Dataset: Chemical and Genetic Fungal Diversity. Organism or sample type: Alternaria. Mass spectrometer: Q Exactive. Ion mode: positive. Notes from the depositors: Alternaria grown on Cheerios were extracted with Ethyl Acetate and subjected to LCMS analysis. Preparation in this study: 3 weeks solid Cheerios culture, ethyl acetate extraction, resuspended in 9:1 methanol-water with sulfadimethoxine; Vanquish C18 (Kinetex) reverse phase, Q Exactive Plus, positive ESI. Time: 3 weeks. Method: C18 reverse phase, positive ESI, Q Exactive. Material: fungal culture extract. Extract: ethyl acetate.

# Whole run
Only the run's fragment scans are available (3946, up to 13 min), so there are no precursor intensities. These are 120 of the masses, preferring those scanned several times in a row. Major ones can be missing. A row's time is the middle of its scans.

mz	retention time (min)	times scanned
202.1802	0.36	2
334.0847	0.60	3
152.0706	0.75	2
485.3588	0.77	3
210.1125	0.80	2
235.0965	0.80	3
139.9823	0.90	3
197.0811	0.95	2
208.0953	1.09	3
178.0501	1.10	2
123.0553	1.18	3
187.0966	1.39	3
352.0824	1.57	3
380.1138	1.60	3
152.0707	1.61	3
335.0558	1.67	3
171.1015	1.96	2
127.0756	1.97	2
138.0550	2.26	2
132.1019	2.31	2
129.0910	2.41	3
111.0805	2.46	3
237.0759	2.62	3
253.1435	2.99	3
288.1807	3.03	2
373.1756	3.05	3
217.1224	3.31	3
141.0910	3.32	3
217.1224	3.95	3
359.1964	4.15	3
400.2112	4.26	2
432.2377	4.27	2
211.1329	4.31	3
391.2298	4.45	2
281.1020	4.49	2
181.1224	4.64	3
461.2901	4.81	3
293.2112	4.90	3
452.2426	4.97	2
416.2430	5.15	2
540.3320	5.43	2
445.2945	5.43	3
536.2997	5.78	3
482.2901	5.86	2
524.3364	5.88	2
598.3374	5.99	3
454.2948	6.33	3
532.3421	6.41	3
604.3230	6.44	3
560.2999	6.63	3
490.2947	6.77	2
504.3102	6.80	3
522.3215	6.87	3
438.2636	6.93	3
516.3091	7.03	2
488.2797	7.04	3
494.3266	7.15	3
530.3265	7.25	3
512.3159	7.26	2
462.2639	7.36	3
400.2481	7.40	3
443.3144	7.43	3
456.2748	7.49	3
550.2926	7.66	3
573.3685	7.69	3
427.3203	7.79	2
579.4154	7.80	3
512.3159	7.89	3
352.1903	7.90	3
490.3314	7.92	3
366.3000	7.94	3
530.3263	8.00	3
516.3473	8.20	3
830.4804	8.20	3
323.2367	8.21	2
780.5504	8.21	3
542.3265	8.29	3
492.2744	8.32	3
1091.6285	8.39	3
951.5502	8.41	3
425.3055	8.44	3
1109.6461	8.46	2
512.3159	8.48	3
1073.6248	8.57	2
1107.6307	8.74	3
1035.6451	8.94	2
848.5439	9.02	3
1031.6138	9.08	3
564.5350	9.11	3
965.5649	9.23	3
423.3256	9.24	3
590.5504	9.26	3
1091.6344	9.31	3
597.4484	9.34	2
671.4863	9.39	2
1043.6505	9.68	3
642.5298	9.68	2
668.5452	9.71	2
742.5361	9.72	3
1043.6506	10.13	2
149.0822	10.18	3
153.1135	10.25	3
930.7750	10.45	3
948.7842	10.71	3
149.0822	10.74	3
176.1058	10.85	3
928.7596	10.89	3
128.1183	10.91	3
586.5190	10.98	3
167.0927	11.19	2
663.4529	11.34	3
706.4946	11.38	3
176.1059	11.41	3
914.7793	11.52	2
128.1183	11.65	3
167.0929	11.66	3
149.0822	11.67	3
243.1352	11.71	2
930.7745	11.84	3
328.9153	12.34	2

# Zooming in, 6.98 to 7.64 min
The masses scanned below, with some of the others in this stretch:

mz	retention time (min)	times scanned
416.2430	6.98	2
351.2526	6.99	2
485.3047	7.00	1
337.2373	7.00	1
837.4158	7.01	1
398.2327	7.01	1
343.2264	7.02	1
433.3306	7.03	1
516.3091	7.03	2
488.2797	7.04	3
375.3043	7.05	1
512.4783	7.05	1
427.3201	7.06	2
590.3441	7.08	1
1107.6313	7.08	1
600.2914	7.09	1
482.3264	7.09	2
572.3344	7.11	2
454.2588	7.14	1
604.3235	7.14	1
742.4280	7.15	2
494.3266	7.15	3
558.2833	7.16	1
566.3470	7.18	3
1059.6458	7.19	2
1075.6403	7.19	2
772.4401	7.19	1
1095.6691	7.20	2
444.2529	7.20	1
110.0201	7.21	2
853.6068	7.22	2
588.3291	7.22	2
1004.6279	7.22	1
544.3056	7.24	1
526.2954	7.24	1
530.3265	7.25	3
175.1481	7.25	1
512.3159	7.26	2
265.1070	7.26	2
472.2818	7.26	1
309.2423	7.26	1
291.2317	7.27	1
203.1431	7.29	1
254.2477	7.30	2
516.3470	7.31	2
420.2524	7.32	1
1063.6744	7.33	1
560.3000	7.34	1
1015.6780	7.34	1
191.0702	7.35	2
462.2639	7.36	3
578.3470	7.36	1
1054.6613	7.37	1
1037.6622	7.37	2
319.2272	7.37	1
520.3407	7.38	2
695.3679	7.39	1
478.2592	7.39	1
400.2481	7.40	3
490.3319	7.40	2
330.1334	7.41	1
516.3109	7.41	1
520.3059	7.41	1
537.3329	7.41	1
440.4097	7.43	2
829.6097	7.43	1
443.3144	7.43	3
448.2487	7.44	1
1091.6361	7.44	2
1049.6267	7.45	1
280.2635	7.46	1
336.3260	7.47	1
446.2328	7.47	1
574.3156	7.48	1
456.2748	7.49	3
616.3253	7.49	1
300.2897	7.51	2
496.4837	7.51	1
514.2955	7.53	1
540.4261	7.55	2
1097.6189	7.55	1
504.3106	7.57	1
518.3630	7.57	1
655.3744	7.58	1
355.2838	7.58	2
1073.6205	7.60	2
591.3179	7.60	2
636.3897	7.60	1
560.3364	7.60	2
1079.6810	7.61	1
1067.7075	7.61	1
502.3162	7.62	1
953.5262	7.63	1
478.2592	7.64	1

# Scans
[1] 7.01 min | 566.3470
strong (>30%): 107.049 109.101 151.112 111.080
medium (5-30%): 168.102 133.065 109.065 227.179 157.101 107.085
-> Best ion formula, uncertain: C34H48NO6+. Confidence 0.56.
Peak formulas, by exact mass:
- 107.049 C7H7O+
- 107.085 C8H11+
- 109.065 C7H9O+
- 109.101 C8H13+
- 111.080 C7H11O+
- 133.065 C9H9O+
- 151.112 C10H15O+
- 157.101 C12H13+
- 168.102 C9H14NO2+
- 227.179 C17H23+

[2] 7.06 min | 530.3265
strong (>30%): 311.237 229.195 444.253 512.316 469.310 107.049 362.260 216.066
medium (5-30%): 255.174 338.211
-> Ion formula C34H44NO4+; adduct and structure open. Confidence 0.99.
Peak formulas, by exact mass:
- 107.049 C7H7O+
- 216.066 C12H10NO3+
- 229.195 C17H25+
- 255.174 C18H23O+
- 311.237 C22H31O+
- 338.211 C22H28NO2+
- 362.260 C26H34O+•
- 444.253 C29H34NO3+ (C5H10O lost)
- 469.310 C33H41O2+ (CH3NO2 lost)
- 512.316 C34H42NO3+ (H2O lost)

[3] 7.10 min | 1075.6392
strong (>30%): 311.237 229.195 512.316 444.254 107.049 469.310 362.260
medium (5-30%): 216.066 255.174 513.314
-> Fragments with one fitting formula: 107.049 C7H7O+. No confident formula. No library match.

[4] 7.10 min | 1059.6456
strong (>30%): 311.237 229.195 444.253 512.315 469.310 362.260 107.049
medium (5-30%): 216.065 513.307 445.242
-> Best ion formula, uncertain: C68H87N2O8+. This ion alone may not settle the call. Confidence 0.89.
Peak formulas, by exact mass:
- 107.049 C7H7O+
- 216.065 C12H10NO3+
- 229.195 C17H25+
- 311.237 C22H31O+
- 362.260 C26H34O+•
- 444.253 C29H34NO3+
- 469.310 C33H41O2+
- 512.315 C34H42NO3+
- 513.307 C30H43NO6+•

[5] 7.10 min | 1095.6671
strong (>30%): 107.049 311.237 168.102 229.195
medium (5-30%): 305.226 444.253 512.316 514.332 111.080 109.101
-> Fragments with one fitting formula: 111.080 C7H11O+, 109.101 C8H13+, 107.049 C7H7O+. No confident formula. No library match.

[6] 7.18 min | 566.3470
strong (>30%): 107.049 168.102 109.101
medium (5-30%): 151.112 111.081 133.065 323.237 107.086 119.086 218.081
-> Best ion formula, uncertain: C34H48NO6+. Confidence 0.56.
Peak formulas, by exact mass:
- 107.049 C7H7O+
- 107.086 C8H11+
- 109.101 C8H13+
- 111.081 C7H11O+
- 119.086 C9H11+
- 133.065 C9H9O+
- 151.112 C10H15O+
- 168.102 C9H14NO2+
- 218.081 C12H12NO3+
- 323.237 C23H31O+

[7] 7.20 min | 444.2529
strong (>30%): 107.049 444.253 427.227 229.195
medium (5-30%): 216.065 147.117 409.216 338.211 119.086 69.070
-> Best ion formula, uncertain: C29H34NO3+. Confidence 0.59.
Peak formulas, by exact mass:
- 69.070 C5H9+
- 107.049 C7H7O+
- 119.086 C9H11+
- 216.065 C12H10NO3+
- 229.195 C17H25+
- 338.211 C22H28NO2+
- 409.216 C29H29O2+ (H2O + NH3 lost)
- 427.227 C29H31O3+ (NH3 lost)
- 444.253 precursor

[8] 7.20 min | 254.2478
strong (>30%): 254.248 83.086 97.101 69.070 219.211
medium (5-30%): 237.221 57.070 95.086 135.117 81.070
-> Likely formula C16H31NO ([M+H]+, ion C16H32NO+). Confidence 0.74. Likely class: Fatty Acyls.
Peak formulas, by exact mass:
- 57.070 C4H9+
- 69.070 C5H9+
- 81.070 C6H9+
- 83.086 C6H11+
- 95.086 C7H11+
- 97.101 C7H13+
- 219.211 C16H27+ (H2O + NH3 lost)
- 237.221 C16H29O+ (NH3 lost)
- 254.248 precursor

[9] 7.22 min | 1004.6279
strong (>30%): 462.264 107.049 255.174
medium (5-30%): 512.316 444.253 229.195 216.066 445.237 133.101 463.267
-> Fragments with one fitting formula: 107.049 C7H7O+. No confident formula. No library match.

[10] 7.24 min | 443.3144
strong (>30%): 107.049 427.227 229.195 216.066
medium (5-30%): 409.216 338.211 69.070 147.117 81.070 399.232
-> Best ion formula, uncertain: C28H43O4+. A better scan would help confirm this. Confidence 0.69.
Peak formulas, by exact mass:
- 69.070 C5H9+
- 81.070 C6H9+
- 107.049 C7H7O+
- 229.195 C17H25+

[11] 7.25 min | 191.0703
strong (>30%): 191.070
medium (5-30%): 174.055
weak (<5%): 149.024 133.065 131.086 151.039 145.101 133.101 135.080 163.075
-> Reads as calcium adduct ion (CaC5H15N2O3+). Confidence 0.57.

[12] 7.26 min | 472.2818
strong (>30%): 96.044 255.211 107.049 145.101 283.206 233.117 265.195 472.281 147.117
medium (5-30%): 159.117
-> Fragments with one fitting formula: 159.117 C12H15+, 145.101 C11H13+, 107.049 C7H7O+, 96.044 C5H6NO+. Candidate ion formulas, none certain: C24H43NO6P+ 0.45. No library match.

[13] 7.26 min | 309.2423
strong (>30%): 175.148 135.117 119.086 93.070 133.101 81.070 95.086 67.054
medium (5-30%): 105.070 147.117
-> Ion formula C19H33O3+; adduct and structure open. Confidence 0.99.
Peak formulas, by exact mass:
- 67.054 C5H7+
- 81.070 C6H9+
- 93.070 C7H9+
- 95.086 C7H11+
- 105.070 C8H9+
- 119.086 C9H11+
- 175.148 C13H19+

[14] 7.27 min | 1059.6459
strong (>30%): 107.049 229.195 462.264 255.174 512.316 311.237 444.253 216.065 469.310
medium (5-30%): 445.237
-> Best ion formula, uncertain: C68H87N2O8+. This ion alone may not settle the call. Confidence 0.88.
Peak formulas, by exact mass:
- 107.049 C7H7O+
- 216.065 C12H10NO3+
- 229.195 C17H25+
- 255.174 C18H23O+
- 311.237 C22H31O+
- 444.253 C29H34NO3+
- 445.237 C29H33O4+
- 462.264 C29H36NO4+
- 469.310 C33H41O2+
- 512.316 C34H42NO3+

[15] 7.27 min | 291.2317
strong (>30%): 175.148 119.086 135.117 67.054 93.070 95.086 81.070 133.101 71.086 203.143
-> Ion formula C19H31O2+; adduct and structure open. Confidence 1.00.
Peak formulas, by exact mass:
- 67.054 C5H7+
- 71.086 C5H11+
- 81.070 C6H9+
- 93.070 C7H9+
- 95.086 C7H11+
- 119.086 C9H11+
- 175.148 C13H19+
- 203.143 C14H19O+ (C5H12O lost)

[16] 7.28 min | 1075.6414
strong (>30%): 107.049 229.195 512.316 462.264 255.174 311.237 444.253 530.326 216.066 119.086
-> Fragments with one fitting formula: 119.086 C9H11+, 107.049 C7H7O+. No confident formula. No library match.

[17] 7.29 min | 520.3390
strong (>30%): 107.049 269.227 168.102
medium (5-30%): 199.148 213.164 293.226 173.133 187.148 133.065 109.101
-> Fragments with one fitting formula: 173.133 C13H17+, 109.101 C8H13+, 107.049 C7H7O+. Candidate ion formulas, none certain: C26H51NO7P+ 0.34. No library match.

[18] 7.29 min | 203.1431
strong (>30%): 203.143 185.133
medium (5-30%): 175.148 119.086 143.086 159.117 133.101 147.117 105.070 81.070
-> Ion formula C14H19O+; adduct and structure open. Confidence 1.00.
Peak formulas, by exact mass:
- 81.070 C6H9+
- 105.070 C8H9+ (C6H10O lost)
- 119.086 C9H11+ (C5H8O lost)
- 143.086 C11H11+ (C3H8O lost)
- 159.117 C12H15+ (C2H4O lost)
- 175.148 C13H19+ (CO lost)
- 185.133 C14H17+ (H2O lost)
- 203.143 precursor

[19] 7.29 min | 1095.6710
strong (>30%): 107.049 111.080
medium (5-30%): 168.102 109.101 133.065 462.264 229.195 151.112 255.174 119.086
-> Fragments with one fitting formula: 151.112 C10H15O+, 119.086 C9H11+, 111.080 C7H11O+, 109.101 C8H13+, 107.049 C7H7O+. No confident formula. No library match.

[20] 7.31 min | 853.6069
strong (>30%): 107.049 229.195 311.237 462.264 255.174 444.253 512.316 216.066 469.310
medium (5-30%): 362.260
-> Fragments with one fitting formula: 107.049 C7H7O+. No confident formula. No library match.

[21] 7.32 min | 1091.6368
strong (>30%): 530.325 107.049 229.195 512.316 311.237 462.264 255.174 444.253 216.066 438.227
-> Likely formula C34H43NO5 ([2M+H]+, ion C68H87N2O10+). This ion alone may not settle the call. Confidence 0.81.
Peak formulas, by exact mass:
- 107.049 C7H7O+
- 216.066 C12H10NO3+
- 229.195 C17H25+
- 255.174 C18H23O+
- 311.237 C22H31O+
- 438.227 C26H32NO5+
- 444.253 C29H34NO3+
- 462.264 C29H36NO4+
- 512.316 C34H42NO3+

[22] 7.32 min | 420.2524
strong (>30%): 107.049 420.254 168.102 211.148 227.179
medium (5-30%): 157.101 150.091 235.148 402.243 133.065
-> Candidate ion formulas, none certain: C27H34NO3+ 0.81; C19H38N3O5S+ 0.19. The first would be C27H33NO3 as [M+H]+. If C27H34NO3+: fragments: 402.243 C27H32NO2+, 235.148 C18H19+, 227.179 C17H23+, 211.148 C16H19+, 168.102 C9H14NO2+, 157.101 C12H13+, 150.091 C9H12NO+, 133.065 C9H9O+, 107.049 C7H7O+. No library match.

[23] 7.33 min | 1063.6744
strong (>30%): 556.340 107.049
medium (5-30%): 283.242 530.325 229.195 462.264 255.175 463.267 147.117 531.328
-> Fragments with one fitting formula: 107.049 C7H7O+. No confident formula. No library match.

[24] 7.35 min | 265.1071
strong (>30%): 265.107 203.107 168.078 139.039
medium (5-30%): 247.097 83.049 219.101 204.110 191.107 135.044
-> [M+H]+ of C14H16O5; a weak lead is COc1cc(C(C)C2OC(=O)C=C2C)oc(=O)c1C or something close to it. Confidence 0.51.
Chance of each structure for C14H16O5 [M+H]+:
- COc1cc(C(C)C2OC(=O)C=C2C)oc(=O)c1C (0.31)
- none of these (0.69)
Peak formulas, by exact mass:
- 83.049 C5H7O+
- 135.044 C8H7O2+
- 139.039 C7H7O3+
- 168.078 C9H12O3+•
- 191.107 C12H15O2+ (C2H2O3 lost)
- 203.107 C13H15O2+ (CH2O3 lost)
- 219.101 C13H15O3+ (CH2O2 lost)
- 247.097 C14H15O4+ (H2O lost)
- 265.107 precursor

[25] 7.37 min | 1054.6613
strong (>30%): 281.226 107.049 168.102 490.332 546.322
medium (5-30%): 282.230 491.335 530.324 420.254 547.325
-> Fragments with one fitting formula: 107.049 C7H7O+. No confident formula. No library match.

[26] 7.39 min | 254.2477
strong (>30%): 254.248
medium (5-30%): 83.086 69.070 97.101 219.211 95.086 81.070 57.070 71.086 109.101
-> Ion formula C16H32NO+; adduct and structure open. Confidence 1.00. Likely class: Fatty Acyls.
Peak formulas, by exact mass:
- 57.070 C4H9+
- 69.070 C5H9+
- 71.086 C5H11+
- 81.070 C6H9+
- 83.086 C6H11+
- 95.086 C7H11+
- 97.101 C7H13+
- 109.101 C8H13+
- 219.211 C16H27+ (H2O + NH3 lost)
- 254.248 precursor

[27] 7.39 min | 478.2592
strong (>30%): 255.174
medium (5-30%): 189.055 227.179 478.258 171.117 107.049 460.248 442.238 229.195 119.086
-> Ion formula C29H36NO5+; adduct and structure open. Confidence 0.99.
Peak formulas, by exact mass:
- 107.049 C7H7O+
- 119.086 C9H11+
- 171.117 C13H15+
- 189.055 C11H9O3+
- 227.179 C17H23+
- 229.195 C17H25+
- 255.174 C18H23O+
- 442.238 C29H32NO3+ (2 H2O lost)
- 460.248 C29H34NO4+ (H2O lost)
- 478.258 precursor

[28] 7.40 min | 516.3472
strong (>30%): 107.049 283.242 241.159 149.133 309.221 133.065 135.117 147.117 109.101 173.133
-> Candidate ion formulas, none certain: C34H46NO3+ 0.80. If C34H46NO3+: assigned product ions: 309.221 C22H29O+, 283.242 C21H31+, 241.159 C17H21O+, 173.133 C13H17+, 149.133 C11H17+, 133.065 C9H9O+, 109.101 C8H13+, 107.049 C7H7O+. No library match.

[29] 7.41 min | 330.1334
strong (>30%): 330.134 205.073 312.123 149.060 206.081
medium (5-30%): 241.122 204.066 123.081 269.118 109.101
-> Best ion formula, uncertain: C18H20NO5+. Confidence 0.89.
Peak formulas, by exact mass:
- 109.101 C8H13+
- 123.081 C8H11O+
- 149.060 C9H9O2+
- 204.066 C11H10NO3+
- 205.073 C11H11NO3+•
- 206.081 C11H12NO3+
- 241.122 C16H17O2+ (C2H3NO3 lost)
- 269.118 C17H17O3+ (CH3NO2 lost)
- 312.123 C18H18NO4+ (H2O lost)
- 330.134 precursor

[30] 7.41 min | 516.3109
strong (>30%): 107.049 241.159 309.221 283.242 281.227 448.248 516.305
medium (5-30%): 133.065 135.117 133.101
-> Precursor loses C5H8 to 448.248. Candidate ion formulas, none certain: C33H42NO4+ 0.88; C25H46N3O6S+ 0.08. If C33H42NO4+: assigned ions: 448.248 C28H34NO4+, 309.221 C22H29O+, 283.242 C21H31+, 281.227 C21H29+, 241.159 C17H21O+, 133.065 C9H9O+, 107.049 C7H7O+. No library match.

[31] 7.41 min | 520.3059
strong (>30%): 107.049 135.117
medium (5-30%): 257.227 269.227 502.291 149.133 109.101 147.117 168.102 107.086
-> Likely formula C32H41NO5 ([M+H]+, ion C32H42NO5+). Confidence 0.96.
Peak formulas, by exact mass:
- 107.049 C7H7O+
- 107.086 C8H11+
- 109.101 C8H13+
- 149.133 C11H17+
- 168.102 C9H14NO2+
- 257.227 C19H29+
- 269.227 C20H29+

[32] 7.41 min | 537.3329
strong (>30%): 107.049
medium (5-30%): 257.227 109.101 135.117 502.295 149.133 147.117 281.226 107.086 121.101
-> Appears at about the same time as scan 31, and together they fit one molecule, C32H41NO5, as [M+H]+ there and [M+NH4]+ here. The ion is then C32H45N2O5+.
Peak formulas, by exact mass:
- 107.049 C7H7O+
- 107.086 C8H11+
- 109.101 C8H13+
- 149.133 C11H17+
- 257.227 C19H29+
- 281.226 C21H29+
- 502.295 C32H40NO4+ (H2O + NH3 lost)

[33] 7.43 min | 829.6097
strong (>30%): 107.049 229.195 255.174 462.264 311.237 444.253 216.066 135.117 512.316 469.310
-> Fragments with one fitting formula: 107.049 C7H7O+. No confident formula. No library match.

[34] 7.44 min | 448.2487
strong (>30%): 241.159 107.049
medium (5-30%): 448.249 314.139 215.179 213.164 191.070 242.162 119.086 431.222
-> Ion formula C28H34NO4+; adduct and structure open. Confidence 1.00.
Peak formulas, by exact mass:
- 107.049 C7H7O+
- 119.086 C9H11+
- 191.070 C11H11O3+
- 213.164 C16H21+
- 215.179 C16H23+
- 241.159 C17H21O+
- 314.139 C18H20NO4+
- 431.222 C28H31O4+ (NH3 lost)
- 448.249 precursor

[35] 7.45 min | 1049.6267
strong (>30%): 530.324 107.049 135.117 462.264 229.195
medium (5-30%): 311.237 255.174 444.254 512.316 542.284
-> Fragments with one fitting formula: 107.049 C7H7O+. No confident formula. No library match.

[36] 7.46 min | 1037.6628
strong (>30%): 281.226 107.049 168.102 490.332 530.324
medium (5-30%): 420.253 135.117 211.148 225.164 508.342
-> Fragments with one fitting formula: 107.049 C7H7O+. No confident formula. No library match.

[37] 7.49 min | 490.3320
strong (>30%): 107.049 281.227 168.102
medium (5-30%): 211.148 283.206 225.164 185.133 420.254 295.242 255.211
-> Candidate ion formulas, none certain: C32H44NO3+ 0.85. The first would be C32H43NO3 as [M+H]+. If C32H44NO3+: peaks explained: 420.254 C27H34NO3+, 295.242 C22H31+, 283.206 C20H27O+, 281.227 C21H29+, 255.211 C19H27+, 225.164 C17H21+, 211.148 C16H19+, 185.133 C14H17+, 168.102 C9H14NO2+, 107.049 C7H7O+. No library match.

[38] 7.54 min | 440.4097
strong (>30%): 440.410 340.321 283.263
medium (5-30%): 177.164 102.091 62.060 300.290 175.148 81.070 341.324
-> Likely formula C27H53NO3 ([M+H]+, ion C27H54NO3+). Confidence 0.90.
Chance of each structure for C27H53NO3 [M+H]+:
- CCCCCCCCCCCCCCCC(=O)OCCN1C(C)(C)CC(O)CC1(C)C (in silico) (0.20)
- none of these (0.80)
Peak formulas, by exact mass:
- 62.060 C2H8NO+
- 81.070 C6H9+
- 102.091 C5H12NO+
- 175.148 C13H19+
- 177.164 C13H21+
- 283.263 C18H35O2+
- 300.290 C18H38NO2+
- 340.321 C21H42NO2+
- 440.410 precursor

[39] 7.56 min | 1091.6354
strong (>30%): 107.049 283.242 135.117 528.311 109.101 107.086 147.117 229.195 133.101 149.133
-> Ion formula C68H87N2O10+; adduct and structure open. This ion alone may not settle the call. Confidence 0.95.
Peak formulas, by exact mass:
- 107.049 C7H7O+
- 107.086 C8H11+
- 109.101 C8H13+
- 149.133 C11H17+
- 229.195 C17H25+
- 283.242 C21H31+

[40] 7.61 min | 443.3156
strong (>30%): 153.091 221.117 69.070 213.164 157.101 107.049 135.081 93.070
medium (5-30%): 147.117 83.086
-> Best ion formula, uncertain: C28H43O4+. Confidence 0.78.
Peak formulas, by exact mass:
- 69.070 C5H9+
- 83.086 C6H11+
- 93.070 C7H9+
- 107.049 C7H7O+
- 135.081 C9H11O+
- 153.091 C9H13O2+
- 157.101 C12H13+
- 213.164 C16H21+
- 221.117 C13H17O3+

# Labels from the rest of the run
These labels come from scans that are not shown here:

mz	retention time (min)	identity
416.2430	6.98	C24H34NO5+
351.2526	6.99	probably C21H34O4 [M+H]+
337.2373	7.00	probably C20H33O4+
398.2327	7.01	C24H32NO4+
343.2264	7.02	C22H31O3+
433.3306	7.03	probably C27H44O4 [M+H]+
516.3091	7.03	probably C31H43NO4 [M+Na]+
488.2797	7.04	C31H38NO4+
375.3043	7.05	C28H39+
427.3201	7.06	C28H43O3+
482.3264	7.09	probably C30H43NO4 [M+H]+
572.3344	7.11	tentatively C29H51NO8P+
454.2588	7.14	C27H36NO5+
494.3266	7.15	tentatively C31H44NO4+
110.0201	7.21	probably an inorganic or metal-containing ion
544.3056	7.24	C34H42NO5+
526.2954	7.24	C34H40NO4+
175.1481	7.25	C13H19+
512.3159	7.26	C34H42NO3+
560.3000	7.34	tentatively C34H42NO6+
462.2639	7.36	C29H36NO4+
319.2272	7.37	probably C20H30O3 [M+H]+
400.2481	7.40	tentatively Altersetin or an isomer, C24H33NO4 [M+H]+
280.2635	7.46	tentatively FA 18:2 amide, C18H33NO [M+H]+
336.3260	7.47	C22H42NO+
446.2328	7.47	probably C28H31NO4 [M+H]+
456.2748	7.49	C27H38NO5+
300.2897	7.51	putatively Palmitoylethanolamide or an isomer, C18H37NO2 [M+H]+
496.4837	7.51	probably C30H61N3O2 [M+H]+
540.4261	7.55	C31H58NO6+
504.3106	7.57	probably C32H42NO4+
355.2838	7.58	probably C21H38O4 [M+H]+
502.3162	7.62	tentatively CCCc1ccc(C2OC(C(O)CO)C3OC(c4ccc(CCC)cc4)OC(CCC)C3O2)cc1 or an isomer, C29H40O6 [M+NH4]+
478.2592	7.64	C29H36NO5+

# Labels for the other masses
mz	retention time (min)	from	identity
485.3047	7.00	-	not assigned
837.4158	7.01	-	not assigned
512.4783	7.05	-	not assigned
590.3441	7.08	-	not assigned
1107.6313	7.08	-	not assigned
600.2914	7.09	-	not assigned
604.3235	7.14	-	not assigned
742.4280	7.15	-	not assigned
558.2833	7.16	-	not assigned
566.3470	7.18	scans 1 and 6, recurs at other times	tentatively C34H48NO6+ (perhaps background, or a peak's tail)
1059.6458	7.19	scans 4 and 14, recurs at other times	tentatively C68H87N2O8+ (perhaps background, or a peak's tail)
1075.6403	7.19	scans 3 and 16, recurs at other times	not assigned (perhaps background, or a peak's tail)
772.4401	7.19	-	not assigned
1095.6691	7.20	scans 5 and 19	not assigned
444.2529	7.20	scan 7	tentatively C29H34NO3+
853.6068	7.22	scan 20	not assigned
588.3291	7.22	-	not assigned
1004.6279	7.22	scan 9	not assigned
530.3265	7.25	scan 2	C34H44NO4+
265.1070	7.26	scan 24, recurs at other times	tentatively COc1cc(C(C)C2OC(=O)C=C2C)oc(=O)c1C or an isomer, C14H16O5 [M+H]+ (perhaps background, or a peak's tail)
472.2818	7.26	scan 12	not assigned
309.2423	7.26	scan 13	C19H33O3+
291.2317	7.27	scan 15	C19H31O2+
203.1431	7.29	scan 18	C14H19O+
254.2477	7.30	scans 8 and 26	probably C16H31NO [M+H]+
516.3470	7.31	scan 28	not assigned
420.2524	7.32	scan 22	not assigned
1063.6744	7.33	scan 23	not assigned
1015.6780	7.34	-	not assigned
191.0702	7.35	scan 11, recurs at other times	probably a calcium adduct ion (perhaps background, or a peak's tail)
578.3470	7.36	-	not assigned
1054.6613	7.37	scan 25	not assigned
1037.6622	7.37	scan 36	not assigned
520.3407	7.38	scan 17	not assigned
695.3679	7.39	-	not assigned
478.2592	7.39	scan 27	C29H36NO5+
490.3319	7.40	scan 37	not assigned
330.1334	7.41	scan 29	tentatively C18H20NO5+
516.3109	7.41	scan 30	not assigned
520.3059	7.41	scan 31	probably C32H41NO5 [M+H]+
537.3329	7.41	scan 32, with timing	probably [M+NH4]+ of the molecule that gives 520.3059 (C32H41NO5)
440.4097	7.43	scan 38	probably C27H53NO3 [M+H]+
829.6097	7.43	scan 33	not assigned
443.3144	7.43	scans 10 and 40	tentatively C28H43O4+
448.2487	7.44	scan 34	C28H34NO4+
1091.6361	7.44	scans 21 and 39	probably C34H43NO5 [2M+H]+
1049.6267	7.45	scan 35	not assigned
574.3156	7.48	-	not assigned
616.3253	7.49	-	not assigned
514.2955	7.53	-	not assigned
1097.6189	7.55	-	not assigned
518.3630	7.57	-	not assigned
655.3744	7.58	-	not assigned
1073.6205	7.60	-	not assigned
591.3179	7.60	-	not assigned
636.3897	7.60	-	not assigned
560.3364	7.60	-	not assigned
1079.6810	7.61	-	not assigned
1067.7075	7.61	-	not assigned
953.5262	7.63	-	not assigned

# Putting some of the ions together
- At 7.41 min, 2 masses probably come from one molecule, C32H41NO5: 520.3059 [M+H]+ and 537.3329 [M+NH4]+.